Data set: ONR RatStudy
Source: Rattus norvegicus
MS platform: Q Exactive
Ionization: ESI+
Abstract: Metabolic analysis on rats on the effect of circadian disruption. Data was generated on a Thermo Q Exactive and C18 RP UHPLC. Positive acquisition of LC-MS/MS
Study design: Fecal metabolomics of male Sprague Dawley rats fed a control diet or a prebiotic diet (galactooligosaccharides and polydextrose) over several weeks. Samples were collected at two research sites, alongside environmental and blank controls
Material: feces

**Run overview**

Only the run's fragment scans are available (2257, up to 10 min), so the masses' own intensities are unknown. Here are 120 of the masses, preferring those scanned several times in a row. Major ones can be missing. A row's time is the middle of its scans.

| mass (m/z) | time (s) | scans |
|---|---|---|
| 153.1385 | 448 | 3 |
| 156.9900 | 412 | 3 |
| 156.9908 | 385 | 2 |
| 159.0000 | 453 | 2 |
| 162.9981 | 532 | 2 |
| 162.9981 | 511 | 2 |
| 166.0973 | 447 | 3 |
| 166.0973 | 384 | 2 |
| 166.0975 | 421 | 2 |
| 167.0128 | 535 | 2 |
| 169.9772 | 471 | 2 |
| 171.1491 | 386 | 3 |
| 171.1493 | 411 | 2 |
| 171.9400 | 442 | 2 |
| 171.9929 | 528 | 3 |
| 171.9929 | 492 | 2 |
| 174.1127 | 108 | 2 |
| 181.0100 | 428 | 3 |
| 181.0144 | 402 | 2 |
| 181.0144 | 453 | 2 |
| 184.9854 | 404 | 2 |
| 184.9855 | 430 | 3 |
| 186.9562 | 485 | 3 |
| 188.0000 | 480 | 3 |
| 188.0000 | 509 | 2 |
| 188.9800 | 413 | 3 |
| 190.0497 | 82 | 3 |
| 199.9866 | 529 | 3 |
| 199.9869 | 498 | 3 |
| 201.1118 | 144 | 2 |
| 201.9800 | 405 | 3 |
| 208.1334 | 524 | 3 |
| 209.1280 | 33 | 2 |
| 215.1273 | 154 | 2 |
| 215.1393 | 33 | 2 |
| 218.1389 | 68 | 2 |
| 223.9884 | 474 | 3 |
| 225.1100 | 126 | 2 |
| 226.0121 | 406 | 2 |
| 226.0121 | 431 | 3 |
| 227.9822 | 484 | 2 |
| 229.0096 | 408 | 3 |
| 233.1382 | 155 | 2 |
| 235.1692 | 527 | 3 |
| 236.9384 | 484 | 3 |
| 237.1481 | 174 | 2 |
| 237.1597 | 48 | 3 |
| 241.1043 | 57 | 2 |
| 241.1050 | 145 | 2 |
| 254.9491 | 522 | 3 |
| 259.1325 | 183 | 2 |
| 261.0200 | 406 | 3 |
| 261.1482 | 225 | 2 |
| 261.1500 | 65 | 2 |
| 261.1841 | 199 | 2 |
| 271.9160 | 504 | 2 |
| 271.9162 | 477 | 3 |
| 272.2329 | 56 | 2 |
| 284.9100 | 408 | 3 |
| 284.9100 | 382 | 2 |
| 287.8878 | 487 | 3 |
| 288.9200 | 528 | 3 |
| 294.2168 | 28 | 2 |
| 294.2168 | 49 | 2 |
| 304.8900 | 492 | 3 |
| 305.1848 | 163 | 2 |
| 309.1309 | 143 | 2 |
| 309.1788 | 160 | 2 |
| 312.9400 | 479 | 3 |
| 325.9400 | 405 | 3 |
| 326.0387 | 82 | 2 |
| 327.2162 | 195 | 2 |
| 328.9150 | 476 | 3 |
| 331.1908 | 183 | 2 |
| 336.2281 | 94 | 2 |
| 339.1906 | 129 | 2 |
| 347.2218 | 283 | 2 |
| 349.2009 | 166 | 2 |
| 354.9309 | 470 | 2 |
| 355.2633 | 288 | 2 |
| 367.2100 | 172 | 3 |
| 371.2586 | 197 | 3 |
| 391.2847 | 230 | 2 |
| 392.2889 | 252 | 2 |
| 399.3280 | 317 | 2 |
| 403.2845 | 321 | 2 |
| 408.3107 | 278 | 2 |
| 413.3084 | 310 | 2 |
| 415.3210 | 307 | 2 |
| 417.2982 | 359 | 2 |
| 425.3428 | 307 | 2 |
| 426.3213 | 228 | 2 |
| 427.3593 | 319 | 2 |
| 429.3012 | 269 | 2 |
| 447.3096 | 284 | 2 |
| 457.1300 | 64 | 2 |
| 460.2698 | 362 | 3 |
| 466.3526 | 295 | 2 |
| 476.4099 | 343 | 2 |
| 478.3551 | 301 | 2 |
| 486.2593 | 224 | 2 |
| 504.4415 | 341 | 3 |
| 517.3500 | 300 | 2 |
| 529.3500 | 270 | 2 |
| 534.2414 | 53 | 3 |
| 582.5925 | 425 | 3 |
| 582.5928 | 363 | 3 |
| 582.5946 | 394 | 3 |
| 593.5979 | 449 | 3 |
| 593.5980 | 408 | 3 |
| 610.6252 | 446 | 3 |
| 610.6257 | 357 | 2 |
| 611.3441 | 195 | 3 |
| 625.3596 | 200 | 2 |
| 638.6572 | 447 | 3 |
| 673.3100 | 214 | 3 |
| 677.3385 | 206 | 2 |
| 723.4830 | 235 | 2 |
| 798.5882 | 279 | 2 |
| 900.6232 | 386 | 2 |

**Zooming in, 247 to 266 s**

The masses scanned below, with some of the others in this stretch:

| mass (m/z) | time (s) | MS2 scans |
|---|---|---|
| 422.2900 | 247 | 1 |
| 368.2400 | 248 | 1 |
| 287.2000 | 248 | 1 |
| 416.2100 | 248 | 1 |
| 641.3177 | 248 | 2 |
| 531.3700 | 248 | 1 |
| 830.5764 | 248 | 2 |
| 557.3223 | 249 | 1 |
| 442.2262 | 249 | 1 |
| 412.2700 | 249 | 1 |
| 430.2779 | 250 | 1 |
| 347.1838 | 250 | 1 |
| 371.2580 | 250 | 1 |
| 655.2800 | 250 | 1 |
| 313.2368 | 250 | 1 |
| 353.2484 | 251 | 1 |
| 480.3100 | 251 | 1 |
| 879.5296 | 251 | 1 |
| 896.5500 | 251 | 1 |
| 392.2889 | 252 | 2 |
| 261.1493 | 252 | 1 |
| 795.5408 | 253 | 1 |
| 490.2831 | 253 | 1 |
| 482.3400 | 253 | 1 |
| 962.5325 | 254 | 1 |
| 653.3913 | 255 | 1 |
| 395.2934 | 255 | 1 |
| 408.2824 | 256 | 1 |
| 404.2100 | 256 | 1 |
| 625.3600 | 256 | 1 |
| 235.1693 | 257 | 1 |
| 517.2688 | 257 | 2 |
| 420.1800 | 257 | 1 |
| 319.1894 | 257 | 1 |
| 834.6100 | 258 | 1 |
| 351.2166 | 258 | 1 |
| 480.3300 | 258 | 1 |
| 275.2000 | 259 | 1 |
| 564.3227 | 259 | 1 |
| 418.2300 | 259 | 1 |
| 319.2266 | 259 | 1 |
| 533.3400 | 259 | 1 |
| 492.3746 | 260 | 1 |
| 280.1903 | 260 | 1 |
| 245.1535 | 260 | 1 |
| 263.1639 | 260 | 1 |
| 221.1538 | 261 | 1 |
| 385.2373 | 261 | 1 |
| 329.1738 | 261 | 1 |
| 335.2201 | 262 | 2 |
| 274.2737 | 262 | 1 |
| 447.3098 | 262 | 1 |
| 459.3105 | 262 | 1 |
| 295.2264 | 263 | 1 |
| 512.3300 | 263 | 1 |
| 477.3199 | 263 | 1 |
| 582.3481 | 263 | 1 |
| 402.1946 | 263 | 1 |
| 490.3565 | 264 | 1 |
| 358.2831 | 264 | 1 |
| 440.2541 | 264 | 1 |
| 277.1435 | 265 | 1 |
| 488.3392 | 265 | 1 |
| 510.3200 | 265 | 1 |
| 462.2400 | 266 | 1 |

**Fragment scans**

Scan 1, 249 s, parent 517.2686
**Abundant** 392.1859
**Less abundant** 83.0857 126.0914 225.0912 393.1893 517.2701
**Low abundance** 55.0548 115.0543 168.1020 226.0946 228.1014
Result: Fragments with one fitting formula: 83.0857 C6H11+, 55.0548 C4H7+.

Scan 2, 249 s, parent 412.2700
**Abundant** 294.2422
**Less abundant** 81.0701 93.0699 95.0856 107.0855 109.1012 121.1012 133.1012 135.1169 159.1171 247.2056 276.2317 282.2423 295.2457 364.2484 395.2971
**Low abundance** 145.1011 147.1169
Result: Composition C22H38NO6+; not identified further. (p = 0.97).
Assigned peaks: m/z 364.2484 C21H34NO4+ (CH4O2 lost); m/z 294.2422 C18H32NO2+; m/z 282.2423 C17H32NO2+; m/z 276.2317 C18H30NO+; m/z 247.2056 C17H27O+; m/z 159.1171 C12H15+; m/z 147.1169 C11H15+; m/z 145.1011 C11H13+; m/z 135.1169 C10H15+; m/z 133.1012 C10H13+; m/z 109.1012 C8H13+; m/z 107.0855 C8H11+; m/z 95.0856 C7H11+; m/z 93.0699 C7H9+; m/z 81.0701 C6H9+

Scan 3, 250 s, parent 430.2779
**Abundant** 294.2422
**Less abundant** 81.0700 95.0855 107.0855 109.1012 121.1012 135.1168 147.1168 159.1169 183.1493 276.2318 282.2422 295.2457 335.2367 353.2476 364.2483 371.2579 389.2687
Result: Best ion formula, uncertain: C22H40NO7+. (p = 0.78).
Assigned peaks: m/z 364.2483 C21H34NO4+; m/z 294.2422 C18H32NO2+; m/z 282.2422 C17H32NO2+; m/z 276.2318 C18H30NO+; m/z 159.1169 C12H15+; m/z 147.1168 C11H15+; m/z 135.1168 C10H15+; m/z 109.1012 C8H13+; m/z 107.0855 C8H11+; m/z 95.0855 C7H11+; m/z 81.0700 C6H9+

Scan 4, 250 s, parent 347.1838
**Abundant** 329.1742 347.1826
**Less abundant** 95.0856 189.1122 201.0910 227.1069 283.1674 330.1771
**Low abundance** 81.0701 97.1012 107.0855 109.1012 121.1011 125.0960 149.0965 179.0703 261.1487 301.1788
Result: Likely formula C20H26O5 ([M+H]+, ion C20H27O5+). (p = 0.95). Likely class: Prenol lipids.
Assigned peaks: m/z 347.1826 C20H27O5+ (precursor); m/z 329.1742 C20H25O4+ (H2O lost); m/z 301.1788 C19H25O3+ (CH2O2 lost); m/z 283.1674 C19H23O2+ (CH2O2 + H2O lost); m/z 261.1487 C16H21O3+ (C4H6O2 lost); m/z 227.1069 C15H15O2+; m/z 201.0910 C13H13O2+; m/z 189.1122 C9H17O4+; m/z 179.0703 C10H11O3+; m/z 149.0965 C10H13O+; m/z 125.0960 C8H13O+; m/z 109.1012 C8H13+; m/z 107.0855 C8H11+; m/z 97.1012 C7H13+; m/z 95.0856 C7H11+; m/z 81.0701 C6H9+

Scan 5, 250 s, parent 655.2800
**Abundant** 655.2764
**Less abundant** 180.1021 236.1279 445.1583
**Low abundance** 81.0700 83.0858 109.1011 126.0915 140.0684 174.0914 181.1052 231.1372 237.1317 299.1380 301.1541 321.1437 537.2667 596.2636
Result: Fragments with one fitting formula: 109.1011 C8H13+, 83.0858 C6H11+, 81.0700 C6H9+.

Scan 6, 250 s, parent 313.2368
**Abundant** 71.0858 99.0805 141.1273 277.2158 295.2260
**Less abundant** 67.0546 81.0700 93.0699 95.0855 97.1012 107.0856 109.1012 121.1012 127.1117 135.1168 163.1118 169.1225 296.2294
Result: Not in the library, but it fragments like FA 18:2;O offset by +15.9949 = +O. That gives C18H32O4 ([M+H]+). Reads as an extra oxygen (hydroxylated or oxidized form). The scaffold is a hypothesis.
Assigned peaks: m/z 295.2260 C18H31O3+ (H2O lost); m/z 277.2158 C18H29O2+ (2 H2O lost); m/z 169.1225 C10H17O2+; m/z 163.1118 C11H15O+; m/z 135.1168 C10H15+; m/z 127.1117 C8H15O+; m/z 109.1012 C8H13+; m/z 107.0856 C8H11+; m/z 99.0805 C6H11O+; m/z 97.1012 C7H13+; m/z 95.0855 C7H11+; m/z 93.0699 C7H9+; m/z 81.0700 C6H9+; m/z 71.0858 C5H11+; m/z 67.0546 C5H7+

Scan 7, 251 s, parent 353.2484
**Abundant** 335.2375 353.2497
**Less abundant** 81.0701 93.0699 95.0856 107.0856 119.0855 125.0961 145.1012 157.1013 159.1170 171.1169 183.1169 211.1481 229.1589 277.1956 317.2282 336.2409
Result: Composition C24H33O2+; not identified further. May be an in-source fragment. (p = 1.00).
Assigned peaks: m/z 353.2497 C24H33O2+ (precursor); m/z 335.2375 C24H31O+ (H2O lost); m/z 317.2282 C24H29+ (2 H2O lost); m/z 277.1956 C21H25+ (C3H8O2 lost); m/z 229.1589 C16H21O+; m/z 211.1481 C16H19+; m/z 183.1169 C14H15+; m/z 171.1169 C13H15+; m/z 159.1170 C12H15+; m/z 157.1013 C12H13+; m/z 145.1012 C11H13+; m/z 125.0961 C8H13O+; m/z 119.0855 C9H11+; m/z 107.0856 C8H11+; m/z 95.0856 C7H11+; m/z 93.0699 C7H9+; m/z 81.0701 C6H9+

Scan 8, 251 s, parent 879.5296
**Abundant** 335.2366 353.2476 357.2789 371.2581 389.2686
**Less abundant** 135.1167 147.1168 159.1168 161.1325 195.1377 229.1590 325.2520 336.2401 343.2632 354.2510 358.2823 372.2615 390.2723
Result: Fragments with one fitting formula: 161.1325 C12H17+, 159.1168 C12H15+, 147.1168 C11H15+, 135.1167 C10H15+.

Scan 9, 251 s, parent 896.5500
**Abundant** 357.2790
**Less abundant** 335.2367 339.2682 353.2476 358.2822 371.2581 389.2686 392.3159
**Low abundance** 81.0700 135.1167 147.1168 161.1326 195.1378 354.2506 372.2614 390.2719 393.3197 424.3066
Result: Fragments with one fitting formula: 161.1326 C12H17+, 147.1168 C11H15+, 135.1167 C10H15+.

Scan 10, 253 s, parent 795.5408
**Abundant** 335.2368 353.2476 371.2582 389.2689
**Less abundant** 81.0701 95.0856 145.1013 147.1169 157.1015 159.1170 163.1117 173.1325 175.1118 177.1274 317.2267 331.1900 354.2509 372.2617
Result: Best ion formula, uncertain: C48H75O9+. This ion alone may not settle the call. (p = 0.75).
Assigned peaks: m/z 389.2689 C24H37O4+; m/z 371.2582 C24H35O3+; m/z 353.2476 C24H33O2+; m/z 335.2368 C24H31O+; m/z 331.1900 C20H27O4+; m/z 317.2267 C24H29+; m/z 177.1274 C12H17O+; m/z 175.1118 C12H15O+; m/z 173.1325 C13H17+; m/z 163.1117 C11H15O+; m/z 159.1170 C12H15+; m/z 157.1015 C12H13+; m/z 147.1169 C11H15+; m/z 145.1013 C11H13+; m/z 95.0856 C7H11+; m/z 81.0701 C6H9+

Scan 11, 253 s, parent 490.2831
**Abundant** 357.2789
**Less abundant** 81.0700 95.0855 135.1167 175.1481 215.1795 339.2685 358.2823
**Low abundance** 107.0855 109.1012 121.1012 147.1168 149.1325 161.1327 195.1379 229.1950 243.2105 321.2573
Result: Composition C24H44NO7S+; not identified further.

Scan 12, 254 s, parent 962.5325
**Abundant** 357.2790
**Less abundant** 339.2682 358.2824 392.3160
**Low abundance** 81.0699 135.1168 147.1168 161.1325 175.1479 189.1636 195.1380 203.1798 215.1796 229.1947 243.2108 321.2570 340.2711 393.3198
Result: Likely CC(CCC(=O)O)C1CCC2C3CCC4CC(OS(=O)(=O)O)CCC4(C)C3CC(O)C12C or a close isomer (C24H40O7S, [2M+NH4]+). (p = 0.78). Likely class: Steroids and steroid derivatives. This ion alone may not settle the call.
Assigned peaks: m/z 392.3160 C24H42NO3+; m/z 357.2790 C24H37O2+; m/z 339.2682 C24H35O+; m/z 321.2570 C24H33+; m/z 215.1796 C16H23+; m/z 195.1380 C12H19O2+

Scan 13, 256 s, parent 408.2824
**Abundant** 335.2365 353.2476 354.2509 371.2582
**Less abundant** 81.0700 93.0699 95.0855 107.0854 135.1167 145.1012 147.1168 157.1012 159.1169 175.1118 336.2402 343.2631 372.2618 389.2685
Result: Likely formula C24H38O5 ([M+H]+, ion C24H39O5+). What was isolated is the M+1 isotope of that ion. (p = 0.88)

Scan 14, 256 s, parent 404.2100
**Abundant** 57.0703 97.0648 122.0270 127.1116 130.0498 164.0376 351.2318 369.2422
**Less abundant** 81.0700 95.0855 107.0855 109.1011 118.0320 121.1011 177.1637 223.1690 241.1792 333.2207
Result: Likely formula C19H33NO6S ([M+H]+, ion C19H34NO6S+). (p = 0.71).
Assigned peaks: m/z 241.1792 C14H25O3+; m/z 223.1690 C14H23O2+; m/z 177.1637 C13H21+; m/z 164.0376 C5H10NO3S+; m/z 130.0498 C5H8NO3+; m/z 127.1116 C8H15O+; m/z 122.0270 C3H8NO2S+; m/z 118.0320 C4H8NOS+; m/z 109.1011 C8H13+; m/z 107.0855 C8H11+; m/z 97.0648 C6H9O+; m/z 95.0855 C7H11+; m/z 81.0700 C6H9+; m/z 57.0703 C4H9+

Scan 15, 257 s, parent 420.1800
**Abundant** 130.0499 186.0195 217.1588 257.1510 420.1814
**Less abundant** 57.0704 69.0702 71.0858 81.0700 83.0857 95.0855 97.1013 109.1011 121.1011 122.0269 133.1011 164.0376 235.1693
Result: Formula candidates: C17H30N3O7S+ 0.15. Fragments with one fitting formula: 133.1011 C10H13+, 130.0499 C5H8NO3+, 109.1011 C8H13+, 97.1013 C7H13+, 95.0855 C7H11+, 83.0857 C6H11+, 81.0700 C6H9+, 71.0858 C5H11+, 69.0702 C5H9+, 57.0704 C4H9+.

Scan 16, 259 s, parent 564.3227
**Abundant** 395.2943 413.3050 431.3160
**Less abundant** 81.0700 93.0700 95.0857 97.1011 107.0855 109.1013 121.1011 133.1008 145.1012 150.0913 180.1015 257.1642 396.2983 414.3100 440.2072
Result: Fragments with one fitting formula: 145.1012 C11H13+, 133.1008 C10H13+, 109.1013 C8H13+, 107.0855 C8H11+, 97.1011 C7H13+, 95.0857 C7H11+, 93.0700 C7H9+, 81.0700 C6H9+.

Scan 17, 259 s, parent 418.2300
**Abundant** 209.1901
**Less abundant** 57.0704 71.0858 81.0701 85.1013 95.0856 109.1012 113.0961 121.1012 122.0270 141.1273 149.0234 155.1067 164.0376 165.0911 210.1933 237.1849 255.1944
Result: Fragments with one fitting formula: 109.1012 C8H13+, 95.0856 C7H11+, 85.1013 C6H13+, 81.0701 C6H9+, 71.0858 C5H11+, 57.0704 C4H9+.

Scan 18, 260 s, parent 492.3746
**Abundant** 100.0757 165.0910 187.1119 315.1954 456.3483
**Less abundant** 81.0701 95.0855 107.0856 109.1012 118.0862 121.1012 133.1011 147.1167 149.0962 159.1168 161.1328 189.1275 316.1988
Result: Fragments with one fitting formula: 161.1328 C12H17+, 159.1168 C12H15+, 147.1167 C11H15+, 133.1011 C10H13+, 118.0862 C5H12NO2+, 109.1012 C8H13+, 107.0856 C8H11+, 95.0855 C7H11+, 81.0701 C6H9+.

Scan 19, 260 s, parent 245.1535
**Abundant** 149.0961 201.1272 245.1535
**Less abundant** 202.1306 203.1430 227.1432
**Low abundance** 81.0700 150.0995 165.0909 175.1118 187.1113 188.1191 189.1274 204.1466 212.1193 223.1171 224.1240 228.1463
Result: Composition C16H21O2+; not identified further. (p = 1.00). Likely class: Benzopyrans.
Assigned peaks: m/z 245.1535 C16H21O2+ (precursor); m/z 227.1432 C16H19O+ (H2O lost); m/z 203.1430 C14H19O+ (C2H2O lost); m/z 201.1272 C14H17O+ (C2H4O lost); m/z 189.1274 C13H17O+ (C3H4O lost); m/z 187.1113 C13H15O+ (C3H6O lost); m/z 175.1118 C12H15O+ (C4H6O lost); m/z 165.0909 C10H13O2+ (C6H8 lost); m/z 149.0961 C10H13O+ (C6H8O lost); m/z 81.0700 C6H9+

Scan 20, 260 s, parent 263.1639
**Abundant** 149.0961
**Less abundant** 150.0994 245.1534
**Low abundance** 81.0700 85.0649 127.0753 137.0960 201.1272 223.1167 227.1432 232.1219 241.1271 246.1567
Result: Composition C16H23O3+; not identified further. (p = 1.00).
Assigned peaks: m/z 245.1534 C16H21O2+ (H2O lost); m/z 201.1272 C14H17O+ (C2H6O2 lost); m/z 149.0961 C10H13O+; m/z 137.0960 C9H13O+; m/z 127.0753 C7H11O2+

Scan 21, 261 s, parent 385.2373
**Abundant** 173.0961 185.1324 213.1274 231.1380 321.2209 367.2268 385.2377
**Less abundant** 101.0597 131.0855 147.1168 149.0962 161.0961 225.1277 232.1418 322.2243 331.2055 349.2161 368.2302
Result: Composition C24H33O4+; not identified further. (p = 1.00). Likely class: Steroids and steroid derivatives.
Assigned peaks: m/z 385.2377 C24H33O4+ (precursor); m/z 367.2268 C24H31O3+ (H2O lost); m/z 349.2161 C24H29O2+ (2 H2O lost); m/z 331.2055 C24H27O+ (3 H2O lost); m/z 321.2209 C23H29O+ (CH2O2 + H2O lost); m/z 231.1380 C15H19O2+; m/z 225.1277 C16H17O+; m/z 213.1274 C15H17O+; m/z 185.1324 C14H17+; m/z 173.0961 C12H13O+; m/z 161.0961 C11H13O+; m/z 149.0962 C10H13O+; m/z 147.1168 C11H15+; m/z 131.0855 C10H11+; m/z 101.0597 C5H9O2+
Ranked candidates for C24H32O4 [M+H]+: CC(CCC(=O)O)C1CCC2C3C=CC4=CC(=O)CCC4(C)C3CC(=O)C12C, p=24%; something else, p=76%

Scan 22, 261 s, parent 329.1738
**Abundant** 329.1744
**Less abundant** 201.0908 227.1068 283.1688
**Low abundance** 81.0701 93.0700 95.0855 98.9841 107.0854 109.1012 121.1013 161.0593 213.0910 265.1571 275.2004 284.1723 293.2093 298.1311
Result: Likely formula C20H24O4 ([M+H]+, ion C20H25O4+). (p = 0.95).
Assigned peaks: m/z 329.1744 C20H25O4+ (precursor); m/z 283.1688 C19H23O2+ (CH2O2 lost); m/z 265.1571 C19H21O+ (CH2O2 + H2O lost); m/z 227.1068 C15H15O2+; m/z 213.0910 C14H13O2+; m/z 201.0908 C13H13O2+; m/z 161.0593 C10H9O2+; m/z 109.1012 C8H13+; m/z 107.0854 C8H11+; m/z 95.0855 C7H11+; m/z 93.0700 C7H9+; m/z 81.0701 C6H9+
Ranked candidates for C20H24O4 [M+H]+: CC1(C(=O)O)CCCC2(C)C3=C(CCC12)C(=O)c1occc1CC3, p=21%; CC1OC(=O)c2cc3c(cc21)CCC1C(C)(C(=O)O)CCCC31C, p=4%; something else, p=75%

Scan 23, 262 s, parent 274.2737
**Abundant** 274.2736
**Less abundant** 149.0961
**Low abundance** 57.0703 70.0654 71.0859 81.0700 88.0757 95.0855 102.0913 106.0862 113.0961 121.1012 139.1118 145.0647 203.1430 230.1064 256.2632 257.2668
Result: Composition C16H36NO2+; not identified further. (p = 1.00). Likely class: Fatty Acyls.
Assigned peaks: m/z 274.2736 C16H36NO2+ (precursor); m/z 256.2632 C16H34NO+ (H2O lost); m/z 139.1118 C9H15O+; m/z 113.0961 C7H13O+; m/z 95.0855 C7H11+; m/z 81.0700 C6H9+; m/z 71.0859 C5H11+; m/z 57.0703 C4H9+

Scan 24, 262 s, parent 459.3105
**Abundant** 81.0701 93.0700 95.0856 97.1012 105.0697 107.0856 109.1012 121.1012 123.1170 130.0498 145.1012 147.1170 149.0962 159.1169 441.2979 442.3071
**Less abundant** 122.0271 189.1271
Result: Composition C28H43O5+; not identified further. (p = 0.98).
Assigned peaks: m/z 442.3071 C28H42O4+•; m/z 441.2979 C28H41O4+ (H2O lost); m/z 189.1271 C13H17O+; m/z 159.1169 C12H15+; m/z 149.0962 C10H13O+; m/z 147.1170 C11H15+; m/z 145.1012 C11H13+; m/z 123.1170 C9H15+; m/z 109.1012 C8H13+; m/z 107.0856 C8H11+; m/z 105.0697 C8H9+; m/z 97.1012 C7H13+; m/z 95.0856 C7H11+; m/z 93.0700 C7H9+; m/z 81.0701 C6H9+

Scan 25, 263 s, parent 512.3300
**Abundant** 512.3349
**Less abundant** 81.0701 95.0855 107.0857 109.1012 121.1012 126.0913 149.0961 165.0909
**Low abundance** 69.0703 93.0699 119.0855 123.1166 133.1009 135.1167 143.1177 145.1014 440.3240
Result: Fragments with one fitting formula: 145.1014 C11H13+, 135.1167 C10H15+, 133.1009 C10H13+, 123.1166 C9H15+, 119.0855 C9H11+, 109.1012 C8H13+, 107.0857 C8H11+, 95.0855 C7H11+, 93.0699 C7H9+, 81.0701 C6H9+, 69.0703 C5H9+.

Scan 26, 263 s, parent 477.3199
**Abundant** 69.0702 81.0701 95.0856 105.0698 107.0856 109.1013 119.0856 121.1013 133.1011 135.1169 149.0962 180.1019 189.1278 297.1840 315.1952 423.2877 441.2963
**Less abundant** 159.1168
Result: Composition C28H45O6+; not identified further. (p = 1.00).
Assigned peaks: m/z 423.2877 C28H39O3+ (3 H2O lost); m/z 315.1952 C20H27O3+; m/z 189.1278 C13H17O+; m/z 159.1168 C12H15+; m/z 149.0962 C10H13O+; m/z 135.1169 C10H15+; m/z 133.1011 C10H13+; m/z 119.0856 C9H11+; m/z 109.1013 C8H13+; m/z 107.0856 C8H11+; m/z 105.0698 C8H9+; m/z 95.0856 C7H11+; m/z 81.0701 C6H9+; m/z 69.0702 C5H9+

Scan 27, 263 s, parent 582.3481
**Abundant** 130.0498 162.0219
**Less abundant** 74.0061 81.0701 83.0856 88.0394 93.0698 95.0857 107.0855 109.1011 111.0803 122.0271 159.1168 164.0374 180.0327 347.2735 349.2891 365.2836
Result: Fragments with one fitting formula: 159.1168 C12H15+, 130.0498 C5H8NO3+, 109.1011 C8H13+, 107.0855 C8H11+, 95.0857 C7H11+, 93.0698 C7H9+, 88.0394 C3H6NO2+, 83.0856 C6H11+, 81.0701 C6H9+.

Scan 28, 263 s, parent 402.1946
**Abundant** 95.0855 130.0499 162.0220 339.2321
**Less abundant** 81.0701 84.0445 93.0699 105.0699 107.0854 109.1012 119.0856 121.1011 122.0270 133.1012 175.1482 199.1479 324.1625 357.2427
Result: Fragments with one fitting formula: 133.1012 C10H13+, 130.0499 C5H8NO3+, 119.0856 C9H11+, 109.1012 C8H13+, 107.0854 C8H11+, 105.0699 C8H9+, 95.0855 C7H11+, 93.0699 C7H9+, 84.0445 C4H6NO+, 81.0701 C6H9+. Possible markers: 84.0445 (glutamate or glutamine fragment).

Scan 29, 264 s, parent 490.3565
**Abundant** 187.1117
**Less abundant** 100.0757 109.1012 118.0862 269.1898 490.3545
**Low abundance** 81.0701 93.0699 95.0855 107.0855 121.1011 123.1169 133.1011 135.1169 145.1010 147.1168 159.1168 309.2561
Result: Formula candidates: C26H52NO5S+ 0.57. Under C26H52NO5S+: assigned product ions: 309.2561 C23H33+, 269.1898 C19H25O+, 187.1117 C13H15O+, 159.1168 C12H15+, 147.1168 C11H15+, 145.1010 C11H13+, 135.1169 C10H15+, 133.1011 C10H13+, 123.1169 C9H15+, 118.0862 C5H12NO2+, 109.1012 C8H13+, 107.0855 C8H11+, 100.0757 C5H10NO+, 95.0855 C7H11+, 93.0699 C7H9+, 81.0701 C6H9+.

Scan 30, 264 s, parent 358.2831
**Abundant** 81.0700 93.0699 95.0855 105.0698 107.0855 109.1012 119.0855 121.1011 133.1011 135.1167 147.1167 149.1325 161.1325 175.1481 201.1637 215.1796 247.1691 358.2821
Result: Fragments with one fitting formula: 161.1325 C12H17+, 149.1325 C11H17+, 147.1167 C11H15+, 135.1167 C10H15+, 133.1011 C10H13+, 119.0855 C9H11+, 109.1012 C8H13+, 107.0855 C8H11+, 105.0698 C8H9+, 95.0855 C7H11+, 93.0699 C7H9+, 81.0700 C6H9+.

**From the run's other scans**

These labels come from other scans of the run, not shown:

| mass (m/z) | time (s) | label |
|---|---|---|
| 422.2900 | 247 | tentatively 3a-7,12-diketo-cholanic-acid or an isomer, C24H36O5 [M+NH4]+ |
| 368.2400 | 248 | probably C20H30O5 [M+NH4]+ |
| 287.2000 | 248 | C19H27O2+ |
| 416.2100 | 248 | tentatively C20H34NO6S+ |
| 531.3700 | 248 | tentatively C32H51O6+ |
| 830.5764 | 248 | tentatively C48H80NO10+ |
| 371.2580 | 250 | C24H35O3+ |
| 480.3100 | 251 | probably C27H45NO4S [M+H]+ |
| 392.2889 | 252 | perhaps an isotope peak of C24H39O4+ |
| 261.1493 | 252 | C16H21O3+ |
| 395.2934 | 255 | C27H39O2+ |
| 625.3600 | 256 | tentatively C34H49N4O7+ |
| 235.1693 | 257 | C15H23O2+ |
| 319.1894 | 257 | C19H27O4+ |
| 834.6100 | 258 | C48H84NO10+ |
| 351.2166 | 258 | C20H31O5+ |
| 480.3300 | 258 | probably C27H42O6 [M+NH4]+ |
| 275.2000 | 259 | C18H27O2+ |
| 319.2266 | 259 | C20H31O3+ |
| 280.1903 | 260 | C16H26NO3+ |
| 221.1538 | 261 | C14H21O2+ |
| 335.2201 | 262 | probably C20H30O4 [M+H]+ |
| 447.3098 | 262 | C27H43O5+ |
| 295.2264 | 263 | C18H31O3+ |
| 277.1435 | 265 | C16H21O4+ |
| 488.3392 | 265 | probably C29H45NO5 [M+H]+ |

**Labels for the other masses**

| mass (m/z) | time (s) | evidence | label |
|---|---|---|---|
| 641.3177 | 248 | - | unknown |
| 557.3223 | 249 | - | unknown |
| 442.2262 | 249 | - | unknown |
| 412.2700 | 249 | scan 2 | C22H38NO6+ |
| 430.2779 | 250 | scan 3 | tentatively C22H40NO7+ |
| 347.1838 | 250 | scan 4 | probably C20H26O5 [M+H]+ |
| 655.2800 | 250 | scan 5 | unknown |
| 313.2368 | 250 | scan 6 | probably C18H32O4 [M+H]+ |
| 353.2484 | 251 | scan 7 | C24H33O2+ |
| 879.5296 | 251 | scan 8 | unknown |
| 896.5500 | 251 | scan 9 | unknown |
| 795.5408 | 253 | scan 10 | tentatively C48H75O9+ |
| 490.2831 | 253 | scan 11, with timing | probably [M+NH4]+ of the molecule that gives 962.5325 (C24H40O7S) |
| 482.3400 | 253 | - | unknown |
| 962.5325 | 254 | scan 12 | likely CC(CCC(=O)O)C1CCC2C3CCC4CC(OS(=O)(=O)O)CCC4(C)C3CC(O)C12C or an isomer, C24H40O7S [2M+NH4]+ |
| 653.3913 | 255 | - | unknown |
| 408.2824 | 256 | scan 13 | perhaps an isotope peak of C24H39O5+ |
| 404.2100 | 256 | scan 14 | probably C19H33NO6S [M+H]+ |
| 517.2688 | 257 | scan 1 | unknown |
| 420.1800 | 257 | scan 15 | unknown |
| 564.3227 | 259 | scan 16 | unknown |
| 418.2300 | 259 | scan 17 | unknown |
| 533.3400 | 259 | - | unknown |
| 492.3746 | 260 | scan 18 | unknown |
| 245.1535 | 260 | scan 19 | C16H21O2+ |
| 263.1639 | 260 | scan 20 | C16H23O3+ |
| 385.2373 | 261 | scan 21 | C24H33O4+ |
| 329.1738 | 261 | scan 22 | probably C20H24O4 [M+H]+ |
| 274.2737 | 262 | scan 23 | C16H36NO2+ |
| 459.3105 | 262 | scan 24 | C28H43O5+ |
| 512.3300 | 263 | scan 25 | unknown |
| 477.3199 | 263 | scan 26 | C28H45O6+ |
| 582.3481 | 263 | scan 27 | unknown |
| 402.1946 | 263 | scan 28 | unknown |
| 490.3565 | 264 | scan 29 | unknown |
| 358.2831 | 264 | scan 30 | unknown |
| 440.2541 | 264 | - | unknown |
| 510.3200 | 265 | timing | probably [M+Na]+ of the molecule that gives 488.3392 (C29H45NO5) |
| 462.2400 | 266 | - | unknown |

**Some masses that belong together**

- At 254 s, 2 masses probably come from one molecule, likely CC(CCC(=O)O)C1CCC2C3CCC4CC(OS(=O)(=O)O)CCC4(C)C3CC(O)C12C or an isomer (C24H40O7S): 962.5325 [2M+NH4]+ and 490.2831 [M+NH4]+.
- At 265 s, 2 masses probably come from one molecule, C29H45NO5: 488.3392 [M+H]+ and 510.3200 [M+Na]+.